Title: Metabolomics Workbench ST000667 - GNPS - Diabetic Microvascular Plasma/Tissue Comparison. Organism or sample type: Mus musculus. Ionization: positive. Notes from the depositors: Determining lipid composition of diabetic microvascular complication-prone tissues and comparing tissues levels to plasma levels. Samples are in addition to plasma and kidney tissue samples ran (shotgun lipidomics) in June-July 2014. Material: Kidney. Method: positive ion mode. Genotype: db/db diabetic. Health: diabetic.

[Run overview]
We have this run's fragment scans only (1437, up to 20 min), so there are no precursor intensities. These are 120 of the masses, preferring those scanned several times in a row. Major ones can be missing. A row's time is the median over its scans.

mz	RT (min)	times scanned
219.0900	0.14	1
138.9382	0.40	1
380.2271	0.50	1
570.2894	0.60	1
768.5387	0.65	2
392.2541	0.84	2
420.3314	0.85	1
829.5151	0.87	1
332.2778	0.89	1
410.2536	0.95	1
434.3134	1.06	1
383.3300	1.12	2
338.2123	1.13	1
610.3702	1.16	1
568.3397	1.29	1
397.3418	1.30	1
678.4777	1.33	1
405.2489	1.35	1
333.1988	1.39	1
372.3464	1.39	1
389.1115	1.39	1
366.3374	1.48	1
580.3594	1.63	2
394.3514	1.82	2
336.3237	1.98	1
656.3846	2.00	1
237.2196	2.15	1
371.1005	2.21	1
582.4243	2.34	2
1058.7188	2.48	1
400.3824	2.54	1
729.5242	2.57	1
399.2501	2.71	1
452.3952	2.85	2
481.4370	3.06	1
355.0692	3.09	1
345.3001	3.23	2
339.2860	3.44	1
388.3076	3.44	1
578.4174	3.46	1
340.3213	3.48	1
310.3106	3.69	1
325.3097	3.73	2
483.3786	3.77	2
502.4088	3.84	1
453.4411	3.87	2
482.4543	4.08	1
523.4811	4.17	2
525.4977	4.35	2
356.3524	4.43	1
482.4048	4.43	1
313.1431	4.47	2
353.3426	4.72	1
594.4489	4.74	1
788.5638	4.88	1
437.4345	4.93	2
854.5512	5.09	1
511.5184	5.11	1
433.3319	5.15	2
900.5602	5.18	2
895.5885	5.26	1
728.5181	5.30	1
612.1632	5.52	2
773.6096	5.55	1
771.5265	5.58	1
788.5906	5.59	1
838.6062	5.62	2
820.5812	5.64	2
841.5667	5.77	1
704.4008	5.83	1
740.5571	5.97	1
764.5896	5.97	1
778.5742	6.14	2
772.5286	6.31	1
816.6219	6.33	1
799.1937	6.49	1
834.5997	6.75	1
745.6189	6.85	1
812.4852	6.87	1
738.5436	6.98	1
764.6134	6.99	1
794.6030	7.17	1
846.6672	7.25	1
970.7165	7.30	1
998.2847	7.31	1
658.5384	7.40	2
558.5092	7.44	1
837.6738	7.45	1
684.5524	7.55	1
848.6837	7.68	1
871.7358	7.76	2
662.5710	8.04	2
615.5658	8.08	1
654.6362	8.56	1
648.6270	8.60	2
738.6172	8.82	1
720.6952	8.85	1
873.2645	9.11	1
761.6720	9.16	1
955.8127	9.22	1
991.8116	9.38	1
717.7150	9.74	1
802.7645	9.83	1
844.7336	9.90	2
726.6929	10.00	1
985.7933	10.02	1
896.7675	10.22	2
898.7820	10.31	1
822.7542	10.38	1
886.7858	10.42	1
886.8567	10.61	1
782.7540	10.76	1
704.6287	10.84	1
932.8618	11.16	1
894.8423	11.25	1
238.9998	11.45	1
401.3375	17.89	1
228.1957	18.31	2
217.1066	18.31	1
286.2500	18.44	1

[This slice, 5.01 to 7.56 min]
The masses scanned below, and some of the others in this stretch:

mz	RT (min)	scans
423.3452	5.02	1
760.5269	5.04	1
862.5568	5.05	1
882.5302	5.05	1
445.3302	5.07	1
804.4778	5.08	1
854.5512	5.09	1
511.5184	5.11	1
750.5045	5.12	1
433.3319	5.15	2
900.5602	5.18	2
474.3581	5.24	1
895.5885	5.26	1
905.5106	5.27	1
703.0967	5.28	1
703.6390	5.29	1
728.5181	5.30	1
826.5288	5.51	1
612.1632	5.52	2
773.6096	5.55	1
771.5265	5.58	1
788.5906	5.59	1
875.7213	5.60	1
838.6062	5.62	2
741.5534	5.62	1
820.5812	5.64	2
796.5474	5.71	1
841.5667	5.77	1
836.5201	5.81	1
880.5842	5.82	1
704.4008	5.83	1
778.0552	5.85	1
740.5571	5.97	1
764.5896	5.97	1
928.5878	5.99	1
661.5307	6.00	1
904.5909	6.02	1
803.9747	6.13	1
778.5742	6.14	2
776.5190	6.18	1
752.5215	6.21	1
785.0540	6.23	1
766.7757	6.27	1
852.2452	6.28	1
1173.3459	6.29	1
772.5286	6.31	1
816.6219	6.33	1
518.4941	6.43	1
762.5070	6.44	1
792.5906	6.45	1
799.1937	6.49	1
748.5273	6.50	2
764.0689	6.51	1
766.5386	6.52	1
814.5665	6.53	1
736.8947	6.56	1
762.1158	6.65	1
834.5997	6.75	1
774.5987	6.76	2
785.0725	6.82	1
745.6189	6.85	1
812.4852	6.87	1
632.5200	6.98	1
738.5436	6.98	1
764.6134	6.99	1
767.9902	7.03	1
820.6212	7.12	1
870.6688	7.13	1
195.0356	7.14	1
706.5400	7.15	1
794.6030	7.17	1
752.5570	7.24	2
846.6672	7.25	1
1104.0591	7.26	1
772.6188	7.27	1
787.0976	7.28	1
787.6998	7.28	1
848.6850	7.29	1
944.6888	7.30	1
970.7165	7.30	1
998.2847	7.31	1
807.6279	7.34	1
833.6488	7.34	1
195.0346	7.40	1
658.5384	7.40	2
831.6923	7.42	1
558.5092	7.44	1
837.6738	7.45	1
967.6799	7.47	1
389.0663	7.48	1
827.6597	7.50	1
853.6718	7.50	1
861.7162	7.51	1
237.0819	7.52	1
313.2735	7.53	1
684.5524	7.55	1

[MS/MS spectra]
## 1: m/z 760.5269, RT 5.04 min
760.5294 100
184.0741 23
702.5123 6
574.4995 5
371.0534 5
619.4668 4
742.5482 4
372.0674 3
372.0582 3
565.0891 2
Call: [M+H]+ of PC O-36:8, C44H74NO7P (rule-based lipid annotation).
Peak formulas, by exact mass:
184.0741: C5H15NO4P+
760.5294: C44H75NO7P+ precursor

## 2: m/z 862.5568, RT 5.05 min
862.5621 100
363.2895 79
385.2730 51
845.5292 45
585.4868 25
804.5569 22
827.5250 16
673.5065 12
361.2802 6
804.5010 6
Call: Composition C48H81NO10P+; not identified further. (p = 1.00). Likely class: Glycerophospholipids.
Peak formulas, by exact mass:
363.2895: C23H39O3+
585.4868: C38H65O4+
804.5569: C46H79NO8P+ (C2H2O2 lost)
827.5250: C48H76O9P+ (H2O + NH3 lost)
845.5292: C48H78O10P+ (NH3 lost)
862.5621: C48H81NO10P+ precursor

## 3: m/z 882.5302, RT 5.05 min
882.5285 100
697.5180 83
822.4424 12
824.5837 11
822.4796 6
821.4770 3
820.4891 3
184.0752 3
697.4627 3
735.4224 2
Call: [M+H]+ of PS 44:11, C50H76NO10P (rule-based lipid annotation).
Peak formulas, by exact mass:
822.4424: C47H67O10P+•
882.5285: C50H77NO10P+ precursor

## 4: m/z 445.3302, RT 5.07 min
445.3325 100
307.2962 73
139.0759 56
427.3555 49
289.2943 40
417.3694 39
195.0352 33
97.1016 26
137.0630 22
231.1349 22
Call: By mass alone: 97.1016 C7H13+. Formula: undetermined. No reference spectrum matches.

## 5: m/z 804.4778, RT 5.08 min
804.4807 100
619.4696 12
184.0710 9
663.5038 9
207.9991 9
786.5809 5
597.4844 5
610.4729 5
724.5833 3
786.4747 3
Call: A weak lead: PS 36:5, C42H72NO10P, [M+Na]+. (p = 0.52).
Peak formulas, by exact mass:
207.9991: C3H8NNaO6P+
804.4807: C42H72NNaO10P+ precursor

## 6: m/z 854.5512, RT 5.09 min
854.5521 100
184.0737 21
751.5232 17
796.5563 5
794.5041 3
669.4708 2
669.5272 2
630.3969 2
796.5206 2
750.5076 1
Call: Tentative composition C46H81NO11P+.

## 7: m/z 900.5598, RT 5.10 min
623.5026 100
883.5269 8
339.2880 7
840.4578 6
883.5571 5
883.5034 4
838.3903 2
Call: Lipid: PI 38:6 (C47H79O13P, [M+NH4]+).
Peak formulas, by exact mass:
339.2880: C21H39O3+

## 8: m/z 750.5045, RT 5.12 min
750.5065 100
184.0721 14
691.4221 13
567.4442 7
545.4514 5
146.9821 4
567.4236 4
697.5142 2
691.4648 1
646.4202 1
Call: Composition C40H74NNaO8P+; not identified further. (p = 0.98). Likely class: Glycerophospholipids.
Peak formulas, by exact mass:
146.9821: C2H5NaO4P+
567.4442: C37H59O4+
691.4648: C38H69NaO7P+ (C2H5NO lost)
697.5142: C40H74O7P+ (NNaO lost)
750.5065: C40H74NNaO8P+ precursor

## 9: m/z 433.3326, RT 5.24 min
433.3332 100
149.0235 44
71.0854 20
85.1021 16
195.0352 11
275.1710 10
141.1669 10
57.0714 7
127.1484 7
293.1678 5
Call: Ion C27H45O4+, likely [M+H]+ of C27H44O4; structure open. A better scan would help confirm this. (p = 0.88).
Peak formulas, by exact mass:
71.0854: C5H11+
85.1021: C6H13+
127.1484: C9H19+
149.0235: C8H5O3+
433.3332: C27H45O4+ precursor

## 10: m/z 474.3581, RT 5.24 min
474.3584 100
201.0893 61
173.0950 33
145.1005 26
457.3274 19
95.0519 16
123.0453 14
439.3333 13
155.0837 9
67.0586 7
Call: Tentative composition C29H48NO4+. A better scan would help confirm this.

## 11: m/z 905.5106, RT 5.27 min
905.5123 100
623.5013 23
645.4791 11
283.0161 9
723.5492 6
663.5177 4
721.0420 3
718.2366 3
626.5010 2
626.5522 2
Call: Ion C47H79NaO13P+, likely [M+Na]+ of C47H79O13P; structure open. (p = 0.81) Likely class: Glycerophospholipids.

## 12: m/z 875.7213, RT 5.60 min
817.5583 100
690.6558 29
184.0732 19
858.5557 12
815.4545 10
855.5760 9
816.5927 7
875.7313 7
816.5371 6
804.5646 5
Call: Tentative composition C49H100N2O8P+.

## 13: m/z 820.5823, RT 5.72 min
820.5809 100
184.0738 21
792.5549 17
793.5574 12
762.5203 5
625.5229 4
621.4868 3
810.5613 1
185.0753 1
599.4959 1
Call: Tentative composition C47H83NO8P+. A better scan would help confirm this. (p = 0.63).
Peak formulas, by exact mass:
184.0738: C5H15NO4P+
762.5203: C44H75O8P+•
792.5549: C45H79NO8P+ (C2H4 lost)
793.5574: C45H80NO8P+•
820.5809: C47H83NO8P+ precursor

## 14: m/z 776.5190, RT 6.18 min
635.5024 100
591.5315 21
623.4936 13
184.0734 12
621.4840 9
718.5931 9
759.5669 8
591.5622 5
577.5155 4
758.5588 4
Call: Composition C44H75NO8P+; not identified further.

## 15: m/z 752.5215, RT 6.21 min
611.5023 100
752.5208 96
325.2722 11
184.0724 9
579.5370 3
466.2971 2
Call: Composition C42H75NO8P+; not identified further.

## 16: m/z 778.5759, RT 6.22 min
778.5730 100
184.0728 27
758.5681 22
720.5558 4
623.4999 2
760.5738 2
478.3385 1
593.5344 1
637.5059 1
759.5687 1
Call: Formula only (level 4): ion C45H81NO7P+; adduct uncertain.
Peak formulas, by exact mass:
184.0728: C5H15NO4P+
778.5730: C45H81NO7P+ precursor

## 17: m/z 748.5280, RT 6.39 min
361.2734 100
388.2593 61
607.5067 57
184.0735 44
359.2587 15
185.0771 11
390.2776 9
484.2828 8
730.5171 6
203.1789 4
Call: Composition C43H75NO7P+; not identified further. (p = 1.00). Likely class: Glycerophospholipids.
Peak formulas, by exact mass:
184.0735: C5H15NO4P+
203.1789: C15H23+
359.2587: C23H35O3+
361.2734: C23H37O3+
388.2593: C20H39NO4P+
484.2828: C25H43NO6P+
730.5171: C43H73NO6P+ (H2O lost)

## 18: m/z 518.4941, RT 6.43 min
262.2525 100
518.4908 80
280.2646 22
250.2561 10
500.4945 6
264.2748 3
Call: A weak lead: Cer 34:2;O2, C34H65NO3, [M+H-H2O]+. (p = 0.56).
Peak formulas, by exact mass:
262.2525: C18H32N+
280.2646: C18H34NO+
518.4908: C34H64NO2+ precursor

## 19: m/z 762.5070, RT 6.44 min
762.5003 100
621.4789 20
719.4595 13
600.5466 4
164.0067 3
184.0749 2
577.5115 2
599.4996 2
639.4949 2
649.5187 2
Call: Probably PE 36:4, C41H74NO8P, as [M+Na]+. Another ion of the same compound would help confirm this. (p = 0.71).
Peak formulas, by exact mass:
184.0749: C12H10NO+
719.4595: C39H69NaO8P+ (C2H5N lost)
762.5003: C41H74NNaO8P+ precursor

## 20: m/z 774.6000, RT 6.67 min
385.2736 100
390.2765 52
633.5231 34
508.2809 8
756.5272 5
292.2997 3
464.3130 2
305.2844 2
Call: Tentative composition C43H85NO8P+. (p = 0.77). Likely class: Glycerophospholipids.
Peak formulas, by exact mass:
390.2765: C20H41NO4P+
633.5231: C36H74O6P+

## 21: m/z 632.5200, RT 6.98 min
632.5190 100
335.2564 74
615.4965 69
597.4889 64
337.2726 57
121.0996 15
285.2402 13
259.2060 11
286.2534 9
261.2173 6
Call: Level 4: C37H71NO5 | [M+Na]+.
Peak formulas, by exact mass:
259.2060: C18H27O+
261.2173: C16H30NaO+
286.2534: C20H32N+
615.4965: C37H68NaO5+ (NH3 lost)
632.5190: C37H71NNaO5+ precursor

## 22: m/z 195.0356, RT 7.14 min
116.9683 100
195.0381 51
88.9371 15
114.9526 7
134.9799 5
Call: Likely inorganic or metal-containing ion. (p = 0.80)

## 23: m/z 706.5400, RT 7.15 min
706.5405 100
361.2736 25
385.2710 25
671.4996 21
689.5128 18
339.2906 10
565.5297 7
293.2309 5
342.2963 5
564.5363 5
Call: Tentative composition C45H72NO5+. (p = 0.88). Likely class: Glycerolipids.
Peak formulas, by exact mass:
293.2309: C15H33O5+
339.2906: C21H39O3+
361.2736: C23H37O3+
671.4996: C45H67O4+ (H2O + NH3 lost)
689.5128: C45H69O5+ (NH3 lost)
706.5405: C45H72NO5+ precursor

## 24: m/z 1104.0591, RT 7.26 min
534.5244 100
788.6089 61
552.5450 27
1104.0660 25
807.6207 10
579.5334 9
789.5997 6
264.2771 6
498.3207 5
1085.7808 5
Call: Tentative composition C70H139N2O6+. A better scan would help confirm this. Much of the strong signal is not assigned to this ion.

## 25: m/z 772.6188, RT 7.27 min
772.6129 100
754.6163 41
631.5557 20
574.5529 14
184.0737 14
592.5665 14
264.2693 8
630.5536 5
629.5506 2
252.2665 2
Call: Formula: undetermined. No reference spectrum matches. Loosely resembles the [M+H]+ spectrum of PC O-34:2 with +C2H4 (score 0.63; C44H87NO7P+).

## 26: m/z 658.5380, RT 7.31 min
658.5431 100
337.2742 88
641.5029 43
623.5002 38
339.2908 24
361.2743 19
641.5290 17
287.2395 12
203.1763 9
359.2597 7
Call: Composition C41H72NO5+; not identified further. (p = 1.00). Likely class: Glycerolipids.
Peak formulas, by exact mass:
337.2742: C21H37O3+
339.2908: C21H39O3+
359.2597: C23H35O3+
361.2743: C23H37O3+
623.5002: C41H67O4+ (H2O + NH3 lost)
658.5431: C41H72NO5+ precursor

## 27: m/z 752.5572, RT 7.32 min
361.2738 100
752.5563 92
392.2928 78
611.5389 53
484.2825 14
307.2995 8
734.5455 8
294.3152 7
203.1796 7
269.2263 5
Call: Lipid PE O-38:5 (C43H78NO7P, [M+H]+); chains and positions are not fixed. (p = 0.99).
Peak formulas, by exact mass:
203.1796: C15H23+
269.2263: C20H29+
294.3152: C20H40N+
307.2995: C21H39O+
361.2738: C23H37O3+
484.2825: C25H43NO6P+
611.5389: C41H71O3+
734.5455: C43H77NO6P+ (H2O lost)
752.5563: C43H79NO7P+ precursor

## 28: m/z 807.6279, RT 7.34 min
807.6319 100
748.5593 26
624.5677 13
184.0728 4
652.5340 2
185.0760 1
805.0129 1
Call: Probably SM 40:2;O2, C45H89N2O6P, as [M+Na]+. A better scan would help confirm this. (p = 0.80).
Peak formulas, by exact mass:
748.5593: C42H80NNaO6P+ (C3H9N lost)
807.6319: C45H89N2NaO6P+ precursor

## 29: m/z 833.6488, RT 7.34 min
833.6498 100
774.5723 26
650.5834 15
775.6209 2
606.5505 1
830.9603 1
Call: A weak lead: SM 42:3;O2, C47H91N2O6P, [M+Na]+. (p = 0.52).
Peak formulas, by exact mass:
774.5723: C44H82NNaO6P+ (C3H9N lost)
833.6498: C47H91N2NaO6P+ precursor

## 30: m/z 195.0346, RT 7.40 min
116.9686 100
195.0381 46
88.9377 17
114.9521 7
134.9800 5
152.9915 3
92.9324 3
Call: Likely inorganic or metal-containing ion. (p = 0.80)

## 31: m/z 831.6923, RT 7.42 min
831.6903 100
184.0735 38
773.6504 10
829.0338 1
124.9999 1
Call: A weak lead: SM 42:1;O3, C47H95N2O7P, [M+H]+. Another ion of the same compound would help confirm this. (p = 0.60).
Peak formulas, by exact mass:
184.0735: C5H15NO4P+
773.6504: C44H90N2O6P+ (C3H6O lost)
831.6903: C47H96N2O7P+ precursor

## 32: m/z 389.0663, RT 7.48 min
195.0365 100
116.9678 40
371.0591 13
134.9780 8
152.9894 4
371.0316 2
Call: Possibly a dimer of the ion at 195.0365. Formula candidates: C13H18N4O6PS+, score 0.32. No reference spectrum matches.

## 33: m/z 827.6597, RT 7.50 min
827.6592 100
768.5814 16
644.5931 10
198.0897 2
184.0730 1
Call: Tentative composition C45H93N2NaO7P+.

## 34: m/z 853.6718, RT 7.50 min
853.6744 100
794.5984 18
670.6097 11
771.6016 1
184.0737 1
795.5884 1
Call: Elutes with scan 31, and together they fit one molecule, C47H95N2O7P, as [M+H]+ there and [M+Na]+ here. Probably SM 42:1;O3, C47H95N2O7P, as [M+Na]+. (p = 0.78).
Peak formulas, by exact mass:
794.5984: C44H86NNaO7P+ (C3H9N lost)
853.6744: C47H95N2NaO7P+ precursor

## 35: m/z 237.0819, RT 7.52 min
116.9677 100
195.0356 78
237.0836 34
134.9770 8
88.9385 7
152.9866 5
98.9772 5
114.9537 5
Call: Likely inorganic or metal-containing ion. (p = 0.93)

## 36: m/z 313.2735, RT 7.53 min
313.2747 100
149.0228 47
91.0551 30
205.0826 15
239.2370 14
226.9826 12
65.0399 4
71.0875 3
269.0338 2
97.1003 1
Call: Tentative composition C19H37O3+. May be an in-source fragment.

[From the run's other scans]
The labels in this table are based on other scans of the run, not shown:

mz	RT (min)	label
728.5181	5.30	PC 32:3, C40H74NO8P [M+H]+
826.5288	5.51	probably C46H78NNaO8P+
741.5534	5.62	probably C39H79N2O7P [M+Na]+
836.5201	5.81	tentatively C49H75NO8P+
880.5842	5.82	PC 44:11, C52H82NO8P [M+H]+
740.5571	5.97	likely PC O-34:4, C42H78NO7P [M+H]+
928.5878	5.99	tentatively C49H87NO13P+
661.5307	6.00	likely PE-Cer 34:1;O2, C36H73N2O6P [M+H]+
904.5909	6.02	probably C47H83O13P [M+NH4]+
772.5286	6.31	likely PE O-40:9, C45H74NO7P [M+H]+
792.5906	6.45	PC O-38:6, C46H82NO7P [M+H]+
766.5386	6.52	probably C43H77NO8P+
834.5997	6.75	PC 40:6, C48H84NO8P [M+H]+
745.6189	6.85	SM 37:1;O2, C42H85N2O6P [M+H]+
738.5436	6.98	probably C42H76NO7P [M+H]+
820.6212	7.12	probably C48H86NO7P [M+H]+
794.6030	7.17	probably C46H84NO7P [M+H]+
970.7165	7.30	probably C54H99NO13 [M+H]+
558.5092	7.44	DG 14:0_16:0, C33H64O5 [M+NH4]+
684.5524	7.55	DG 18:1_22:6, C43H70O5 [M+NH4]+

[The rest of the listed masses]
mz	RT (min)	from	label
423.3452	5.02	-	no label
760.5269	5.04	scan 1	PC O-36:8, C44H74NO7P [M+H]+
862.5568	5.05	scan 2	C48H81NO10P+
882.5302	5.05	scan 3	PS 44:11, C50H76NO10P [M+H]+
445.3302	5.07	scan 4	no label
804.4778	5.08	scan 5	tentatively PS 36:5, C42H72NO10P [M+Na]+
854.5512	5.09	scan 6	tentatively C46H81NO11P+
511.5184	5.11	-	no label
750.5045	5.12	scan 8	C40H74NNaO8P+
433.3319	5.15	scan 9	probably C27H44O4 [M+H]+
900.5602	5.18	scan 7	PI 38:6, C47H79O13P [M+NH4]+
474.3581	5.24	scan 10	tentatively C29H48NO4+
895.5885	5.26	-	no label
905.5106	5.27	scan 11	probably C47H79O13P [M+Na]+
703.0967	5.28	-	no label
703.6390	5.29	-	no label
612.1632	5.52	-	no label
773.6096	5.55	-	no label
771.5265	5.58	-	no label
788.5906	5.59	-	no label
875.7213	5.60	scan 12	tentatively C49H100N2O8P+
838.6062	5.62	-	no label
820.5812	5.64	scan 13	tentatively C47H83NO8P+
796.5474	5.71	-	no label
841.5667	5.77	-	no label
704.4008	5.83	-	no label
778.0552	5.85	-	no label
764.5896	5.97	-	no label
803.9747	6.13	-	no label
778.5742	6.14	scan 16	C45H81NO7P+
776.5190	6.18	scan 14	probably C44H75NO8P+
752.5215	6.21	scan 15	probably C42H75NO8P+
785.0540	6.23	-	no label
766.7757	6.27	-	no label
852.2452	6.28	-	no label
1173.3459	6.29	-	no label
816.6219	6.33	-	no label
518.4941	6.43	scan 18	tentatively Cer 34:2;O2, C34H65NO3 [M+H-H2O]+
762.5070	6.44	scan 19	likely PE 36:4, C41H74NO8P [M+Na]+
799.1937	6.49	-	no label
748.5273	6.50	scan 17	C43H75NO7P+
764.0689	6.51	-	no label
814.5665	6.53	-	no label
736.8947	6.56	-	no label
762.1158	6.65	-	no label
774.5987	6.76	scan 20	tentatively C43H85NO8P+
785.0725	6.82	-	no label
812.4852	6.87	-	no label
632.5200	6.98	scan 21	probably C37H71NO5 [M+Na]+
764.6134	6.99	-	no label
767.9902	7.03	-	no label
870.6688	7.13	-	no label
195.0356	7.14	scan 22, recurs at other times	probably an inorganic or metal-containing ion (perhaps background, or a peak's tail)
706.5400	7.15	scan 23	tentatively C45H72NO5+
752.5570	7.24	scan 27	PE O-38:5, C43H78NO7P [M+H]+
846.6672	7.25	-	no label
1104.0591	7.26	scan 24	tentatively C70H139N2O6+ (the spectrum may be mixed)
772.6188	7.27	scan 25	no label
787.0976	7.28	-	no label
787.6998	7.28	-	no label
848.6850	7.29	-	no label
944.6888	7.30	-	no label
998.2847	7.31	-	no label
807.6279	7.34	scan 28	likely SM 40:2;O2, C45H89N2O6P [M+Na]+
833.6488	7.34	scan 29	tentatively SM 42:3;O2, C47H91N2O6P [M+Na]+
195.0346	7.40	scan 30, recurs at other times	probably an inorganic or metal-containing ion (perhaps background, or a peak's tail)
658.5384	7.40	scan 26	C41H72NO5+
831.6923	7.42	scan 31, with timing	probably [M+H]+ of the molecule that gives 853.6718 (likely SM 42:1;O3)
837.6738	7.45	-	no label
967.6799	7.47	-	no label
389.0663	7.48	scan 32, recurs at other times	no label (perhaps background, or a peak's tail)
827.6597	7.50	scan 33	tentatively C45H93N2NaO7P+
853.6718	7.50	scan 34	likely SM 42:1;O3, C47H95N2O7P [M+Na]+
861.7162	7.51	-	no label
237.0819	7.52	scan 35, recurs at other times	probably an inorganic or metal-containing ion (perhaps background, or a peak's tail)
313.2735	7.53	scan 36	tentatively C19H37O3+

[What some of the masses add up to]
- At 7.50 min, 2 masses probably come from one molecule, likely SM 42:1;O3 (C47H95N2O7P): 853.6718 [M+Na]+ and 831.6923 [M+H]+.